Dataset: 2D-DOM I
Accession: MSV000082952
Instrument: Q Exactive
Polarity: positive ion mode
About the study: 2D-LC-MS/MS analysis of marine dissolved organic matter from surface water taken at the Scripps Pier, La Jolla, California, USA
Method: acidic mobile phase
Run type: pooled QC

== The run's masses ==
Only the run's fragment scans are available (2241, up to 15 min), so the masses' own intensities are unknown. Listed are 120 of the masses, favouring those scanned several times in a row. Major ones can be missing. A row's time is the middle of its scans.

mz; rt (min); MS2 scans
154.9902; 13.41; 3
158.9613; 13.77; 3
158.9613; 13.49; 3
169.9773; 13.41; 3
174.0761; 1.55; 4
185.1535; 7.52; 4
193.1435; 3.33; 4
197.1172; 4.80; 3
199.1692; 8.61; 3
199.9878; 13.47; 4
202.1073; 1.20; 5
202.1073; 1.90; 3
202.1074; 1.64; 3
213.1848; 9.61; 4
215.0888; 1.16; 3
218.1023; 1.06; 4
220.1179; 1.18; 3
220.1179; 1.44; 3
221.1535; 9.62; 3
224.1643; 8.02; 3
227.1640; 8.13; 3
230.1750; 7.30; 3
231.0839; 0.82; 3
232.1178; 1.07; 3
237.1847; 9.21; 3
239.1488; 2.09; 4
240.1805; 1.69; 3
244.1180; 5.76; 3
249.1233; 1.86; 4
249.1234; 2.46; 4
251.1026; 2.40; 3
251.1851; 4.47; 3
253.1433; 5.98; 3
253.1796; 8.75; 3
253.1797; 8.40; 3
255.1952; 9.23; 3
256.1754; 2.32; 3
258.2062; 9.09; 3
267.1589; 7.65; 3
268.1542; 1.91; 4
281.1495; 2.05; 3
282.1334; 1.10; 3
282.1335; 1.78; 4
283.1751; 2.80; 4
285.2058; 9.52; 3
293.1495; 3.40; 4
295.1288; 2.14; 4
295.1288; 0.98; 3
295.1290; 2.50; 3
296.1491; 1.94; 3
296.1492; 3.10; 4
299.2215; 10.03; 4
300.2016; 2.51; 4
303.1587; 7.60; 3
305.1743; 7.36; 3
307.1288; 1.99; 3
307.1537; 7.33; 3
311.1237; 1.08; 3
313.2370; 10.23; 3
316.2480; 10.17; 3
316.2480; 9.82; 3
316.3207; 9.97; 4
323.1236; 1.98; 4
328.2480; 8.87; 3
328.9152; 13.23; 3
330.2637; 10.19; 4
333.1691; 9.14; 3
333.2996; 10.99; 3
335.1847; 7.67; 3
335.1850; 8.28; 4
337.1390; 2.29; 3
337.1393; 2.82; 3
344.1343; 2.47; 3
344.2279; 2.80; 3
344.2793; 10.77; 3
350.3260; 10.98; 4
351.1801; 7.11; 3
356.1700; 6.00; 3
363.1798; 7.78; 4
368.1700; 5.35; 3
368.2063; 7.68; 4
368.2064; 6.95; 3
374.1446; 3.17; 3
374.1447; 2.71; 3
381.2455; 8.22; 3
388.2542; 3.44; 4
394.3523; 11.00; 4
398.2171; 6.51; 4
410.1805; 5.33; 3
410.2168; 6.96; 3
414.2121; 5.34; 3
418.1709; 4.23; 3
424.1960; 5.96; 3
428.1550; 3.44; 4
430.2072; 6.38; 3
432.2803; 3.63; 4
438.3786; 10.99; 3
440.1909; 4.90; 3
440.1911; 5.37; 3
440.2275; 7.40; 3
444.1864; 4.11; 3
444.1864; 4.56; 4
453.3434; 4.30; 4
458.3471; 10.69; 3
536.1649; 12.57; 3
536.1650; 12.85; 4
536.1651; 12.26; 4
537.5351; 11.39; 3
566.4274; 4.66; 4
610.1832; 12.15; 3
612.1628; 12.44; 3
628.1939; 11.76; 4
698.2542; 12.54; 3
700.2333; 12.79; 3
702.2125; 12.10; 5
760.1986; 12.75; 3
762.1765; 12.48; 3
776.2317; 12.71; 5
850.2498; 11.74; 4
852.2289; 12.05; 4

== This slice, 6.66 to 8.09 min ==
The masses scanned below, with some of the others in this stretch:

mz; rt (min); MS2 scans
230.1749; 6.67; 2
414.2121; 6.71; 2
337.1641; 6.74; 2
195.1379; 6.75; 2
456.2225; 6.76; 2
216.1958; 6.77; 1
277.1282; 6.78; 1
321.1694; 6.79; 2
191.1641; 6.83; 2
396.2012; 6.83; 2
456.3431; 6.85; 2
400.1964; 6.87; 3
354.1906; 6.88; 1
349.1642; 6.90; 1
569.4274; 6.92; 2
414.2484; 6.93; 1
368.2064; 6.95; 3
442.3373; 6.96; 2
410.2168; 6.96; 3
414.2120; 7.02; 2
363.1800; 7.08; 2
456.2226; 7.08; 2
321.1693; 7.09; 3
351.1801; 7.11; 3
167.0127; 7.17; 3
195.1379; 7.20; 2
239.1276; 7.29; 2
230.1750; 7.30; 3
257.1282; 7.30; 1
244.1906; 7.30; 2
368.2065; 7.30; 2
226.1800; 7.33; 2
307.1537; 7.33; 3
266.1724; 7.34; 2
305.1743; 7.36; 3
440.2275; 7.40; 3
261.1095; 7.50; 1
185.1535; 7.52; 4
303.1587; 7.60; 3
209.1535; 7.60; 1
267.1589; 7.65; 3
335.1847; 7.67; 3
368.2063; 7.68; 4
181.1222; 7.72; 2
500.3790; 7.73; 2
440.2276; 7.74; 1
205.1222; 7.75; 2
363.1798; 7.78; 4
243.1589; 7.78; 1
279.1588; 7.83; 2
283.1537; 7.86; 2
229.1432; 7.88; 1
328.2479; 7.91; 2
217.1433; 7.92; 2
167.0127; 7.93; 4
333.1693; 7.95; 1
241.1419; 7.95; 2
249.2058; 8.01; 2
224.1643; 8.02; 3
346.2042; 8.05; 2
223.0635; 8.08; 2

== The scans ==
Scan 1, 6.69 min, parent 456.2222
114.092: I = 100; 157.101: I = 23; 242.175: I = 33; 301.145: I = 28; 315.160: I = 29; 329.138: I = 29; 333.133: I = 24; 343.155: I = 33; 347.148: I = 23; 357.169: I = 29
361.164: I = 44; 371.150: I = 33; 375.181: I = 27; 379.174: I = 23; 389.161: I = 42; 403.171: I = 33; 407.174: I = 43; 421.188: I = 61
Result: Composition C22H34NO9+; not identified further. Confidence 0.98.
Peak assignments: 421.188 = C22H29O8+ (loss of H2O + NH3) | 389.161 = C21H25O7+ | 375.181 = C21H27O6+ | 371.150 = C21H23O6+ | 361.164 = C20H25O6+ | 357.169 = C21H25O5+ | 347.148 = C19H23O6+ | 343.155 = C20H23O5+ | 329.138 = C19H21O5+ | 315.160 = C19H23O4+ | 242.175 = C13H24NO3+ | 157.101 = C12H13+

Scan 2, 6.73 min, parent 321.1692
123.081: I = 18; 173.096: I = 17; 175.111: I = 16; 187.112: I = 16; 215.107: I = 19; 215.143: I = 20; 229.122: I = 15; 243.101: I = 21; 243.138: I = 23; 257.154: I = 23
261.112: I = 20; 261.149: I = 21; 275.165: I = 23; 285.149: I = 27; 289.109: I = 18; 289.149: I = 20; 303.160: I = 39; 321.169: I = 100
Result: Composition C18H25O5+; not identified further. Confidence 0.99.
Peak assignments: 321.169 = C18H25O5+ (precursor) | 303.160 = C18H23O4+ (loss of H2O) | 285.149 = C18H21O3+ (loss of 2 H2O) | 275.165 = C17H23O3+ (loss of CH2O2) | 261.149 = C16H21O3+ (loss of C2H4O2) | 257.154 = C17H21O2+ (loss of CH2O2 + H2O) | 243.138 = C16H19O2+ (loss of C2H6O3) | 229.122 = C15H17O2+ (loss of C3H8O3) | 215.143 = C15H19O+ (loss of C3H6O4) | 215.107 = C14H15O2+ (loss of C4H10O3) | 187.112 = C13H15O+ (loss of C5H10O4) | 175.111 = C12H15O+ (loss of C6H10O4) | 173.096 = C12H13O+ (loss of C6H12O4) | 123.081 = C8H11O+ (loss of C10H14O4)

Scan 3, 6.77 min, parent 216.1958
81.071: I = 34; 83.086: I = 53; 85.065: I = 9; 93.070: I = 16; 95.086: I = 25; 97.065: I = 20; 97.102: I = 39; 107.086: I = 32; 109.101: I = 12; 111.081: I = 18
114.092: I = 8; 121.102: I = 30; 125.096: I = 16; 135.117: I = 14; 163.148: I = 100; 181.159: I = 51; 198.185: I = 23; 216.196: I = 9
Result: Composition C12H26NO2+; not identified further. Confidence 1.00.
Peak assignments: 216.196 = C12H26NO2+ (precursor) | 198.185 = C12H24NO+ (loss of H2O) | 181.159 = C12H21O+ (loss of H2O + NH3) | 163.148 = C12H19+ (loss of 2 H2O + NH3) | 135.117 = C10H15+ | 121.102 = C9H13+ | 114.092 = C6H12NO+ (loss of C6H14O) | 111.081 = C7H11O+ | 109.101 = C8H13+ | 107.086 = C8H11+ | 97.102 = C7H13+ (loss of C5H13NO2) | 97.065 = C6H9O+ | 95.086 = C7H11+ | 93.070 = C7H9+ | 85.065 = C5H9O+ (loss of C7H17NO) | 83.086 = C6H11+ (loss of C6H15NO2) | 81.071 = C6H9+

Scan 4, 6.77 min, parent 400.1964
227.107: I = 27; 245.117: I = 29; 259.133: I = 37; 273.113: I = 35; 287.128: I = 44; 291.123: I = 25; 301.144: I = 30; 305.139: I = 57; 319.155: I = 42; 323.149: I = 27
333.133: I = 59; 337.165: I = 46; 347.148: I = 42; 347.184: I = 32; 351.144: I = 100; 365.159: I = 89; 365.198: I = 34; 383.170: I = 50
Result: C19H30NO8+; most likely C19H26O8 as [M+NH4]+. No structure assigned. Confidence 0.96.
Peak assignments: 383.170 = C19H27O8+ (loss of NH3) | 365.159 = C19H25O7+ (loss of H2O + NH3) | 351.144 = C18H23O7+ | 347.148 = C19H23O6+ (loss of 2 H2O + NH3) | 337.165 = C18H25O6+ (loss of CH5NO2) | 333.133 = C18H21O6+ | 323.149 = C17H23O6+ (loss of C2H7NO2) | 319.155 = C18H23O5+ | 305.139 = C17H21O5+ | 301.144 = C18H21O4+ | 291.123 = C16H19O5+ | 287.128 = C17H19O4+ | 273.113 = C16H17O4+ | 259.133 = C16H19O3+

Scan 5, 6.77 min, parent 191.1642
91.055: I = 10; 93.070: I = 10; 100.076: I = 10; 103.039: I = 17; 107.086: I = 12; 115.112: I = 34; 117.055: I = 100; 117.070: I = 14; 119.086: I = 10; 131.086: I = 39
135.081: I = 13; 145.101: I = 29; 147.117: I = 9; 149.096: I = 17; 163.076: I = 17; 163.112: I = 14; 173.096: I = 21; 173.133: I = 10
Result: Best ion formula, uncertain: C10H23O3+. Some main peaks are unassigned, so the spectrum may be mixed.

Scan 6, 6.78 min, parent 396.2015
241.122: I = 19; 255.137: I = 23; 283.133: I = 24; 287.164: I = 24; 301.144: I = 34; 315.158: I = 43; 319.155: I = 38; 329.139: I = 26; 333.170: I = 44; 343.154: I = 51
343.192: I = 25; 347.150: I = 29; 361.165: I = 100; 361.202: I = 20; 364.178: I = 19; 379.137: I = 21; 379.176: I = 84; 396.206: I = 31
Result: C20H30NO7+; most likely C20H26O7 as [M+NH4]+. No structure assigned. Confidence 0.96.
Peak assignments: 396.206 = C20H30NO7+ (precursor) | 379.176 = C20H27O7+ (loss of NH3) | 364.178 = C19H26NO6+ (loss of CH4O) | 361.165 = C20H25O6+ (loss of H2O + NH3) | 347.150 = C19H23O6+ | 343.154 = C20H23O5+ (loss of 2 H2O + NH3) | 333.170 = C19H25O5+ (loss of CH5NO2) | 329.139 = C19H21O5+ | 319.155 = C18H23O5+ (loss of C2H7NO2) | 301.144 = C18H21O4+ | 287.164 = C18H23O3+ (loss of C2H7NO4) | 283.133 = C18H19O3+

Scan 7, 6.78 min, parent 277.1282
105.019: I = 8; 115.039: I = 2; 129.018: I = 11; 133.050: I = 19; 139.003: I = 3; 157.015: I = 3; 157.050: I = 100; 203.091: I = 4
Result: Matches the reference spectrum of Triethyl citrate. Formula C12H20O7, ion [M+H]+, structure CCOC(=O)C(O)(CC(=O)OCC)CC(=O)OCC.
Peak assignments: 203.091 = C9H15O5+ (loss of C3H6O2) | 157.050 = C7H9O4+ (loss of C5H12O3) | 133.050 = C5H9O4+ (loss of C7H12O3) | 129.018 = C5H5O4+ (loss of C7H16O3) | 115.039 = C5H7O3+ (loss of C7H14O4) | 105.019 = C3H5O4+ (loss of C9H16O3)

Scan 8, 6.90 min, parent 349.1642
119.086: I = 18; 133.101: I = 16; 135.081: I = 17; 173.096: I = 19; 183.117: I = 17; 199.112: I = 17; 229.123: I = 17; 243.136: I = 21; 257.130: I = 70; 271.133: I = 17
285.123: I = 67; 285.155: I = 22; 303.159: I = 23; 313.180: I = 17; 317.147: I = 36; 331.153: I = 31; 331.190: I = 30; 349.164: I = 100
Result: C19H25O6+; most likely C19H24O6 as [M+H]+. No structure assigned. Confidence 0.77.
Peak assignments: 349.164 = C19H25O6+ (precursor) | 303.159 = C18H23O4+ (loss of CH2O2) | 271.133 = C17H19O3+ (loss of C2H6O3) | 229.123 = C15H17O2+ (loss of C4H8O4) | 199.112 = C14H15O+ (loss of C5H10O5) | 183.117 = C14H15+ (loss of C5H10O6) | 173.096 = C12H13O+ (loss of C7H12O5) | 135.081 = C9H11O+ | 133.101 = C10H13+ | 119.086 = C9H11+

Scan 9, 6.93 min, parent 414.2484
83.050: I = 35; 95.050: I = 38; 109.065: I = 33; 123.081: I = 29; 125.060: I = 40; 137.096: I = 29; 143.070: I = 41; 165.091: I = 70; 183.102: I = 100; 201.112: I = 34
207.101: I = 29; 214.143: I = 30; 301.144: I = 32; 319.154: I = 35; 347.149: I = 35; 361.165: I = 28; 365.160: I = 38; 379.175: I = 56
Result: C21H36NO7+; most likely C21H35NO7 as [M+H]+. No structure assigned. Confidence 0.86.
Peak assignments: 319.154 = C18H23O5+ | 301.144 = C18H21O4+ | 214.143 = C11H20NO3+ | 207.101 = C12H15O3+ | 201.112 = C10H17O4+ | 183.102 = C10H15O3+ | 165.091 = C10H13O2+ | 143.070 = C7H11O3+ | 137.096 = C9H13O+ | 125.060 = C7H9O2+ | 123.081 = C8H11O+ | 109.065 = C7H9O+ | 95.050 = C6H7O+ | 83.050 = C5H7O+

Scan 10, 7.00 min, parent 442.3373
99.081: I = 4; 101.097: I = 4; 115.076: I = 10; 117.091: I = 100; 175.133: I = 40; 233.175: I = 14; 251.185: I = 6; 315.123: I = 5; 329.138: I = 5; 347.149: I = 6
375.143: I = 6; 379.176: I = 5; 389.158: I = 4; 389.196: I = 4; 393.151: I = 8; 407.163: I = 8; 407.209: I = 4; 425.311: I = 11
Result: Likely PPG (7), CC(O)COC(C)COC(C)COC(C)COC(C)COC(C)COC(C)CO (C21H44O8, [M+NH4]+). Confidence 0.71. Likely class: Organooxygen compounds.
Possible structures for C21H44O8 [M+NH4]+ (probability): PPG (7), CC(O)COC(C)COC(C)COC(C)COC(C)COC(C)COC(C)CO (71%) | CC(O)COCC(C)OCC(C)OCC(C)OCC(C)OCC(C)OCC(C)O (4%) | something else (25%)
Peak assignments: 425.311 = C21H45O8+ (loss of NH3) | 233.175 = C12H25O4+ | 175.133 = C9H19O3+ | 117.091 = C6H13O2+ | 115.076 = C6H11O2+

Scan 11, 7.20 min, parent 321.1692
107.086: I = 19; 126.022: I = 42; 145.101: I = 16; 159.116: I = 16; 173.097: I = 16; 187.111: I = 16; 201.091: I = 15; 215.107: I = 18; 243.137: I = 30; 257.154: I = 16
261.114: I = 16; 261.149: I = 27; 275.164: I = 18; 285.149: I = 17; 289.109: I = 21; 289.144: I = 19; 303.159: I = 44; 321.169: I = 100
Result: C18H25O5+; most likely C18H24O5 as [M+H]+. No structure assigned. Confidence 0.80.
Peak assignments: 321.169 = C18H25O5+ (precursor) | 303.159 = C18H23O4+ (loss of H2O) | 289.144 = C17H21O4+ (loss of CH4O) | 285.149 = C18H21O3+ (loss of 2 H2O) | 275.164 = C17H23O3+ (loss of CH2O2) | 261.149 = C16H21O3+ (loss of C2H4O2) | 261.114 = C15H17O4+ (loss of C3H8O) | 257.154 = C17H21O2+ (loss of CH2O2 + H2O) | 215.107 = C14H15O2+ (loss of C4H10O3) | 201.091 = C13H13O2+ (loss of C5H12O3) | 173.097 = C12H13O+ (loss of C6H12O4) | 159.116 = C12H15+ (loss of C6H10O5) | 145.101 = C11H13+ (loss of C7H12O5) | 107.086 = C8H11+

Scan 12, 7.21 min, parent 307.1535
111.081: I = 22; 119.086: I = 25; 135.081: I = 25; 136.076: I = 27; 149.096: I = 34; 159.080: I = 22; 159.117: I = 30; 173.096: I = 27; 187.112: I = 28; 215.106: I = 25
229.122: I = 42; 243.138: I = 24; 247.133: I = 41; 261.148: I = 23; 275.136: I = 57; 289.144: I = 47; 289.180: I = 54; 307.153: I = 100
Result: C17H23O5+; most likely C17H22O5 as [M+H]+. No structure assigned. Confidence 0.74.
Possible structures for C17H22O5 [M+H]+ (probability): Tenulin, CC1CC2OC(=O)C3(C)C2C(OC3(C)O)C2(C)C(=O)C=CC12 (12%) | something else (88%)
Peak assignments: 307.153 = C17H23O5+ (precursor) | 289.144 = C17H21O4+ (loss of H2O) | 261.148 = C16H21O3+ (loss of CH2O2) | 247.133 = C15H19O3+ (loss of C2H4O2) | 243.138 = C16H19O2+ (loss of CH2O2 + H2O) | 229.122 = C15H17O2+ (loss of C2H6O3) | 187.112 = C13H15O+ (loss of C4H8O4) | 173.096 = C12H13O+ (loss of C5H10O4) | 159.117 = C12H15+ (loss of C5H8O5) | 159.080 = C11H11O+ (loss of C6H12O4) | 149.096 = C10H13O+ (loss of C7H10O4) | 135.081 = C9H11O+ (loss of C8H12O4) | 119.086 = C9H11+ (loss of C8H12O5) | 111.081 = C7H11O+ (loss of C10H12O4)

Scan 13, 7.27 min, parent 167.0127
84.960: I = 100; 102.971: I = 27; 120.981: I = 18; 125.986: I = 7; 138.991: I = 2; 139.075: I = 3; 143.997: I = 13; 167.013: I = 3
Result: Likely inorganic or metal-containing ion. Confidence 0.80.

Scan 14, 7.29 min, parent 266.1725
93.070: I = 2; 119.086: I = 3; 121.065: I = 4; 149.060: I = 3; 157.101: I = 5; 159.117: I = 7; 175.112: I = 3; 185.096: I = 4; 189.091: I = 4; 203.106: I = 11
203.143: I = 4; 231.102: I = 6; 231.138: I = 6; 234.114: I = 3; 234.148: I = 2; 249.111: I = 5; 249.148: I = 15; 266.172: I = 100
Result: Composition C13H25NNaO3+; not identified further. Another ion of the same compound would help confirm this.

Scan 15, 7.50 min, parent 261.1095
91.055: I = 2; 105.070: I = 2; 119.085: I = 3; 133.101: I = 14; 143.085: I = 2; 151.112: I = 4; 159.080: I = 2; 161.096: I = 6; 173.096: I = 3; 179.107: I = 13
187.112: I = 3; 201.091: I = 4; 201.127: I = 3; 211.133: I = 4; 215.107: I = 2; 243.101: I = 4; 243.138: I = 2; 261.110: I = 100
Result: C13H18NaO4+; most likely C13H18O4 as [M+Na]+. No structure assigned. Confidence 0.89.
Peak assignments: 261.110 = C13H18NaO4+ (precursor) | 201.091 = C13H13O2+ | 187.112 = C13H15O+ | 179.107 = C11H15O2+ (loss of C2H3NaO2) | 173.096 = C12H13O+ | 161.096 = C11H13O+ (loss of C2H5NaO3) | 159.080 = C11H11O+ | 151.112 = C10H15O+ (loss of C3H3NaO3) | 143.085 = C11H11+ | 133.101 = C10H13+ (loss of C3H5NaO4) | 119.085 = C9H11+ (loss of C4H7NaO4) | 105.070 = C8H9+ (loss of C5H9NaO4) | 91.055 = C7H7+ (loss of C6H11NaO4)

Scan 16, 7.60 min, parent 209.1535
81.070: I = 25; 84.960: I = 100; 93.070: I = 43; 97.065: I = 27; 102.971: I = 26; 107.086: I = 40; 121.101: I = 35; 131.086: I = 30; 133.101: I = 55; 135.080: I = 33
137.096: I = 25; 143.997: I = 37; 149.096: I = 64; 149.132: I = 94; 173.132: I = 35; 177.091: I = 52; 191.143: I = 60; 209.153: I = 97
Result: Composition C13H21O2+; not identified further. Confidence 1.00.
Peak assignments: 209.153 = C13H21O2+ (precursor) | 191.143 = C13H19O+ (loss of H2O) | 173.132 = C13H17+ (loss of 2 H2O) | 149.132 = C11H17+ (loss of C2H4O2) | 149.096 = C10H13O+ (loss of C3H8O) | 137.096 = C9H13O+ (loss of C4H8O) | 135.080 = C9H11O+ (loss of C4H10O) | 133.101 = C10H13+ (loss of C3H8O2) | 131.086 = C10H11+ | 121.101 = C9H13+ (loss of C4H8O2) | 107.086 = C8H11+ (loss of C5H10O2) | 97.065 = C6H9O+ (loss of C7H12O) | 93.070 = C7H9+ (loss of C6H12O2) | 81.070 = C6H9+ (loss of C7H12O2)

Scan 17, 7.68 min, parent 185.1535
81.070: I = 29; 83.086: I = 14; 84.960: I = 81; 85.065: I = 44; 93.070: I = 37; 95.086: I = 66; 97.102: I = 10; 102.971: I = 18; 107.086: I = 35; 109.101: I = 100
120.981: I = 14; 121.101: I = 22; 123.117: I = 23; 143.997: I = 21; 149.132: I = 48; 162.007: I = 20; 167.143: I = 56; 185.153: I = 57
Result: C11H21O2+; most likely C11H20O2 as [M+H]+. No structure assigned. Confidence 0.90.
Peak assignments: 185.153 = C11H21O2+ (precursor) | 167.143 = C11H19O+ (loss of H2O) | 149.132 = C11H17+ (loss of 2 H2O) | 123.117 = C9H15+ (loss of C2H6O2) | 121.101 = C9H13+ | 109.101 = C8H13+ (loss of C3H8O2) | 107.086 = C8H11+ | 97.102 = C7H13+ (loss of C4H8O2) | 95.086 = C7H11+ (loss of C4H10O2) | 93.070 = C7H9+ | 85.065 = C5H9O+ (loss of C6H12O) | 83.086 = C6H11+ (loss of C5H10O2) | 81.070 = C6H9+ (loss of C5H12O2)

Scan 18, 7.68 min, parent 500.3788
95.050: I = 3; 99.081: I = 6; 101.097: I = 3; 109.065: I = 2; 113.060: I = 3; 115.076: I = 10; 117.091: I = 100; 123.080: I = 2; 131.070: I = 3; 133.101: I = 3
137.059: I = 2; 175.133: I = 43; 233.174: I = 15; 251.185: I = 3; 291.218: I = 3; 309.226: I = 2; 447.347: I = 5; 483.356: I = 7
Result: Likely PPG (8), CC(O)COC(C)COC(C)COC(C)COC(C)COC(C)COC(C)COC(C)CO (C24H50O9, [M+NH4]+). Confidence 0.75. Likely class: Organooxygen compounds.
Possible structures for C24H50O9 [M+NH4]+ (probability): PPG (8), CC(O)COC(C)COC(C)COC(C)COC(C)COC(C)COC(C)COC(C)CO (75%) | OCCCOCCCOCCCOCCCOCCCOCCCOCCCOCCCO (5%) | CC(O)COC(C)COC(C)COC(C)COCC(C)OCC(C)OCC(C)OCC(C)O (4%) | something else (16%)
Peak assignments: 233.174 = C12H25O4+ | 175.133 = C9H19O3+ | 117.091 = C6H13O2+ | 115.076 = C6H11O2+ | 99.081 = C6H11O+

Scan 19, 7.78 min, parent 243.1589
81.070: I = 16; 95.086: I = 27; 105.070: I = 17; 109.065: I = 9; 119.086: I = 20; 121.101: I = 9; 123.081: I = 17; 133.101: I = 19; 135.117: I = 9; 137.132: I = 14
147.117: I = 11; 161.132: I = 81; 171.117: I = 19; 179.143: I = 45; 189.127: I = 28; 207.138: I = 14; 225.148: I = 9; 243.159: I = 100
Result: C13H23O4+; most likely C13H22O4 as [M+H]+. No structure assigned. Confidence 0.97.
Peak assignments: 243.159 = C13H23O4+ (precursor) | 225.148 = C13H21O3+ (loss of H2O) | 207.138 = C13H19O2+ (loss of 2 H2O) | 189.127 = C13H17O+ (loss of 3 H2O) | 179.143 = C12H19O+ (loss of CH2O2 + H2O) | 171.117 = C13H15+ | 161.132 = C12H17+ | 147.117 = C11H15+ | 137.132 = C10H17+ (loss of C3H6O4) | 135.117 = C10H15+ (loss of C3H8O4) | 133.101 = C10H13+ | 123.081 = C8H11O+ (loss of C5H12O3) | 121.101 = C9H13+ (loss of C4H10O4) | 119.086 = C9H11+ | 109.065 = C7H9O+ (loss of C6H14O3) | 105.070 = C8H9+ | 95.086 = C7H11+ (loss of C6H12O4) | 81.070 = C6H9+ (loss of C7H14O4)

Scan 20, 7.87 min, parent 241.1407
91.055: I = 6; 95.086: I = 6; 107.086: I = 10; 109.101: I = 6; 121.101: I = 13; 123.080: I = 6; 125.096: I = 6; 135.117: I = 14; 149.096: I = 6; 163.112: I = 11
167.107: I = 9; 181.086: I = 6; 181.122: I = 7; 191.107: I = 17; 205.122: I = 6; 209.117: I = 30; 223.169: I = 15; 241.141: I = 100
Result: Not annotated.

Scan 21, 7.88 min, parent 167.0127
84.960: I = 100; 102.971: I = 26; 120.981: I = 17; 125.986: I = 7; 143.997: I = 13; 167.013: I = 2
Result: Likely inorganic or metal-containing ion. Confidence 0.80.

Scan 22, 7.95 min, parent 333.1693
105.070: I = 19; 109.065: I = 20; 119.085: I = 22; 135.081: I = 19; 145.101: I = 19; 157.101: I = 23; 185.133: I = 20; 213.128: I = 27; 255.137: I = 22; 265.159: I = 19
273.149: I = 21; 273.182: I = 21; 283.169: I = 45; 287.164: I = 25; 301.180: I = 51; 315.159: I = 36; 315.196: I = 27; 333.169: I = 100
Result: Composition C19H25O5+; not identified further. Confidence 1.00.
Peak assignments: 333.169 = C19H25O5+ (precursor) | 315.159 = C19H23O4+ (loss of H2O) | 287.164 = C18H23O3+ (loss of CH2O2) | 273.149 = C17H21O3+ (loss of C2H4O2) | 213.128 = C15H17O+ (loss of C4H8O4) | 185.133 = C14H17+ (loss of C5H8O5) | 157.101 = C12H13+ (loss of C7H12O5) | 145.101 = C11H13+ (loss of C8H12O5) | 135.081 = C9H11O+ (loss of C10H14O4) | 119.085 = C9H11+ | 109.065 = C7H9O+ | 105.070 = C8H9+

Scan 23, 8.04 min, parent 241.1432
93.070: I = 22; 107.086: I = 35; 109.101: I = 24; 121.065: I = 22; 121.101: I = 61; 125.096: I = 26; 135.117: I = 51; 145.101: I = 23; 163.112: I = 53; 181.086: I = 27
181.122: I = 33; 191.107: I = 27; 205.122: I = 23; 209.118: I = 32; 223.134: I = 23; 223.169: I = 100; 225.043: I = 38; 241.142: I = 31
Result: C13H21O4+; most likely C13H20O4 as [M+H]+. No structure assigned. Confidence 0.89.
Peak assignments: 241.142 = C13H21O4+ (precursor) | 223.134 = C13H19O3+ (loss of H2O) | 209.118 = C12H17O3+ (loss of CH4O) | 205.122 = C13H17O2+ (loss of 2 H2O) | 191.107 = C12H15O2+ | 181.122 = C11H17O2+ (loss of C2H4O2) | 181.086 = C10H13O3+ (loss of C3H8O) | 163.112 = C11H15O+ (loss of C2H6O3) | 145.101 = C11H13+ | 135.117 = C10H15+ (loss of C3H6O4) | 125.096 = C8H13O+ (loss of C5H8O3) | 121.101 = C9H13+ (loss of C4H8O4) | 121.065 = C8H9O+ (loss of C5H12O3) | 109.101 = C8H13+ (loss of C5H8O4) | 107.086 = C8H11+ (loss of C5H10O4) | 93.070 = C7H9+ (loss of C6H12O4)

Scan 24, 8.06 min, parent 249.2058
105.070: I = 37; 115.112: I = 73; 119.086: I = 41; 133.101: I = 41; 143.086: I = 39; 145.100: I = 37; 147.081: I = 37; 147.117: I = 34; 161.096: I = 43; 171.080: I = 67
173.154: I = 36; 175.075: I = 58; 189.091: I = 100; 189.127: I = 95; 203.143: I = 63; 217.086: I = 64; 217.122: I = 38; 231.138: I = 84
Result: Composition C13H29O4+; not identified further. A better scan would help confirm this. Some main peaks are unassigned, so the spectrum may be mixed.

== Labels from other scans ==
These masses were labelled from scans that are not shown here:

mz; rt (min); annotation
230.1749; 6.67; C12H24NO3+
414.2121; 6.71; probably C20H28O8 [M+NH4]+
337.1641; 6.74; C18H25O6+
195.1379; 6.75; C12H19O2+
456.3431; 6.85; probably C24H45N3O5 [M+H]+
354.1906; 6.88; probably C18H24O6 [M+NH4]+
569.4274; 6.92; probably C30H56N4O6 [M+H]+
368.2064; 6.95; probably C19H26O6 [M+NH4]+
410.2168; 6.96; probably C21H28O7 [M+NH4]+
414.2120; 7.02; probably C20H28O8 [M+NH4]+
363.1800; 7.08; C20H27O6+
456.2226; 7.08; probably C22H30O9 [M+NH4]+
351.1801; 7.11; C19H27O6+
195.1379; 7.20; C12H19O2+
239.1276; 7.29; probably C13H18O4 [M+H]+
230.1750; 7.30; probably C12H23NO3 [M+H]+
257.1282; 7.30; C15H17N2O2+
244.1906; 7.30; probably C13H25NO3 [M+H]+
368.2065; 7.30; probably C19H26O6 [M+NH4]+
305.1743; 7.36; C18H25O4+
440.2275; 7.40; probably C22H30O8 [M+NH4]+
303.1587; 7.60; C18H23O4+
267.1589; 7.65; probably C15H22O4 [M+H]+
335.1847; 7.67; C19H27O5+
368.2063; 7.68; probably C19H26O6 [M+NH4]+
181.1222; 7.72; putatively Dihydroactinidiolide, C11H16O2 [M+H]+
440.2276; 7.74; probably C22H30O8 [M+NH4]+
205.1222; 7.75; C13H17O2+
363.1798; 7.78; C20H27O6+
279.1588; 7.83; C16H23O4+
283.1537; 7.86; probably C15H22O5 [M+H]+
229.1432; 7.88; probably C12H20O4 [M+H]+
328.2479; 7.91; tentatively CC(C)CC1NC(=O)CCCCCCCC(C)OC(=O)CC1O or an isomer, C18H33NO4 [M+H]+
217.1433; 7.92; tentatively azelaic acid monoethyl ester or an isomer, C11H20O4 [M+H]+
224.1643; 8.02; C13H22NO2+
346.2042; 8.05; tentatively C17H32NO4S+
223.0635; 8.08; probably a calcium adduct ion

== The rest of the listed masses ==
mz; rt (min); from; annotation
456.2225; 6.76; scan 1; C22H34NO9+
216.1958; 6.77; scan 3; C12H26NO2+
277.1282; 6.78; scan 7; putatively Triethyl citrate, C12H20O7 [M+H]+, usually a lab contaminant
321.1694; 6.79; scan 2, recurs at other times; C18H25O5+ (perhaps background, or a peak's tail)
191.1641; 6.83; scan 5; tentatively C10H23O3+ (the spectrum may be mixed)
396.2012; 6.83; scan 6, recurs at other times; probably C20H26O7 [M+NH4]+ (perhaps background, or a peak's tail)
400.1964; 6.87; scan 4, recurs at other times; probably C19H26O8 [M+NH4]+ (perhaps background, or a peak's tail)
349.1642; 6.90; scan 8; probably C19H24O6 [M+H]+
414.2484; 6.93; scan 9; probably C21H35NO7 [M+H]+
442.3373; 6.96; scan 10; likely PPG (7), C21H44O8 [M+NH4]+, usually a lab contaminant
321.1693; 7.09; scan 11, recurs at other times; probably C18H24O5 [M+H]+ (perhaps background, or a peak's tail)
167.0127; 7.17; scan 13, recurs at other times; probably an inorganic or metal-containing ion (perhaps background, or a peak's tail)
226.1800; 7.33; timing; probably [M+H-H2O]+ of the molecule that gives 244.1906 (C13H25NO3)
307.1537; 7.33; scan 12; probably C17H22O5 [M+H]+
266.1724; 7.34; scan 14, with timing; probably [M+Na]+ of the molecule that gives 244.1906 (C13H25NO3)
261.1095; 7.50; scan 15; probably C13H18O4 [M+Na]+
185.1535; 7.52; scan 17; probably C11H20O2 [M+H]+
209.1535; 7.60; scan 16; C13H21O2+
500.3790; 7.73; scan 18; likely PPG (8), C24H50O9 [M+NH4]+, usually a lab contaminant
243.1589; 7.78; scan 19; probably C13H22O4 [M+H]+
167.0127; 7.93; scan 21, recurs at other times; probably an inorganic or metal-containing ion (perhaps background, or a peak's tail)
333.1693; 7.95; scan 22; C19H25O5+
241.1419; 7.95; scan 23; probably C13H20O4 [M+H]+
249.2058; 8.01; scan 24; probably C13H29O4+ (the spectrum may be mixed)

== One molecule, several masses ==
- At 7.30 min, 3 masses probably come from one molecule, C13H25NO3: 244.1906 [M+H]+, 266.1724 [M+Na]+ and 226.1800 [M+H-H2O]+.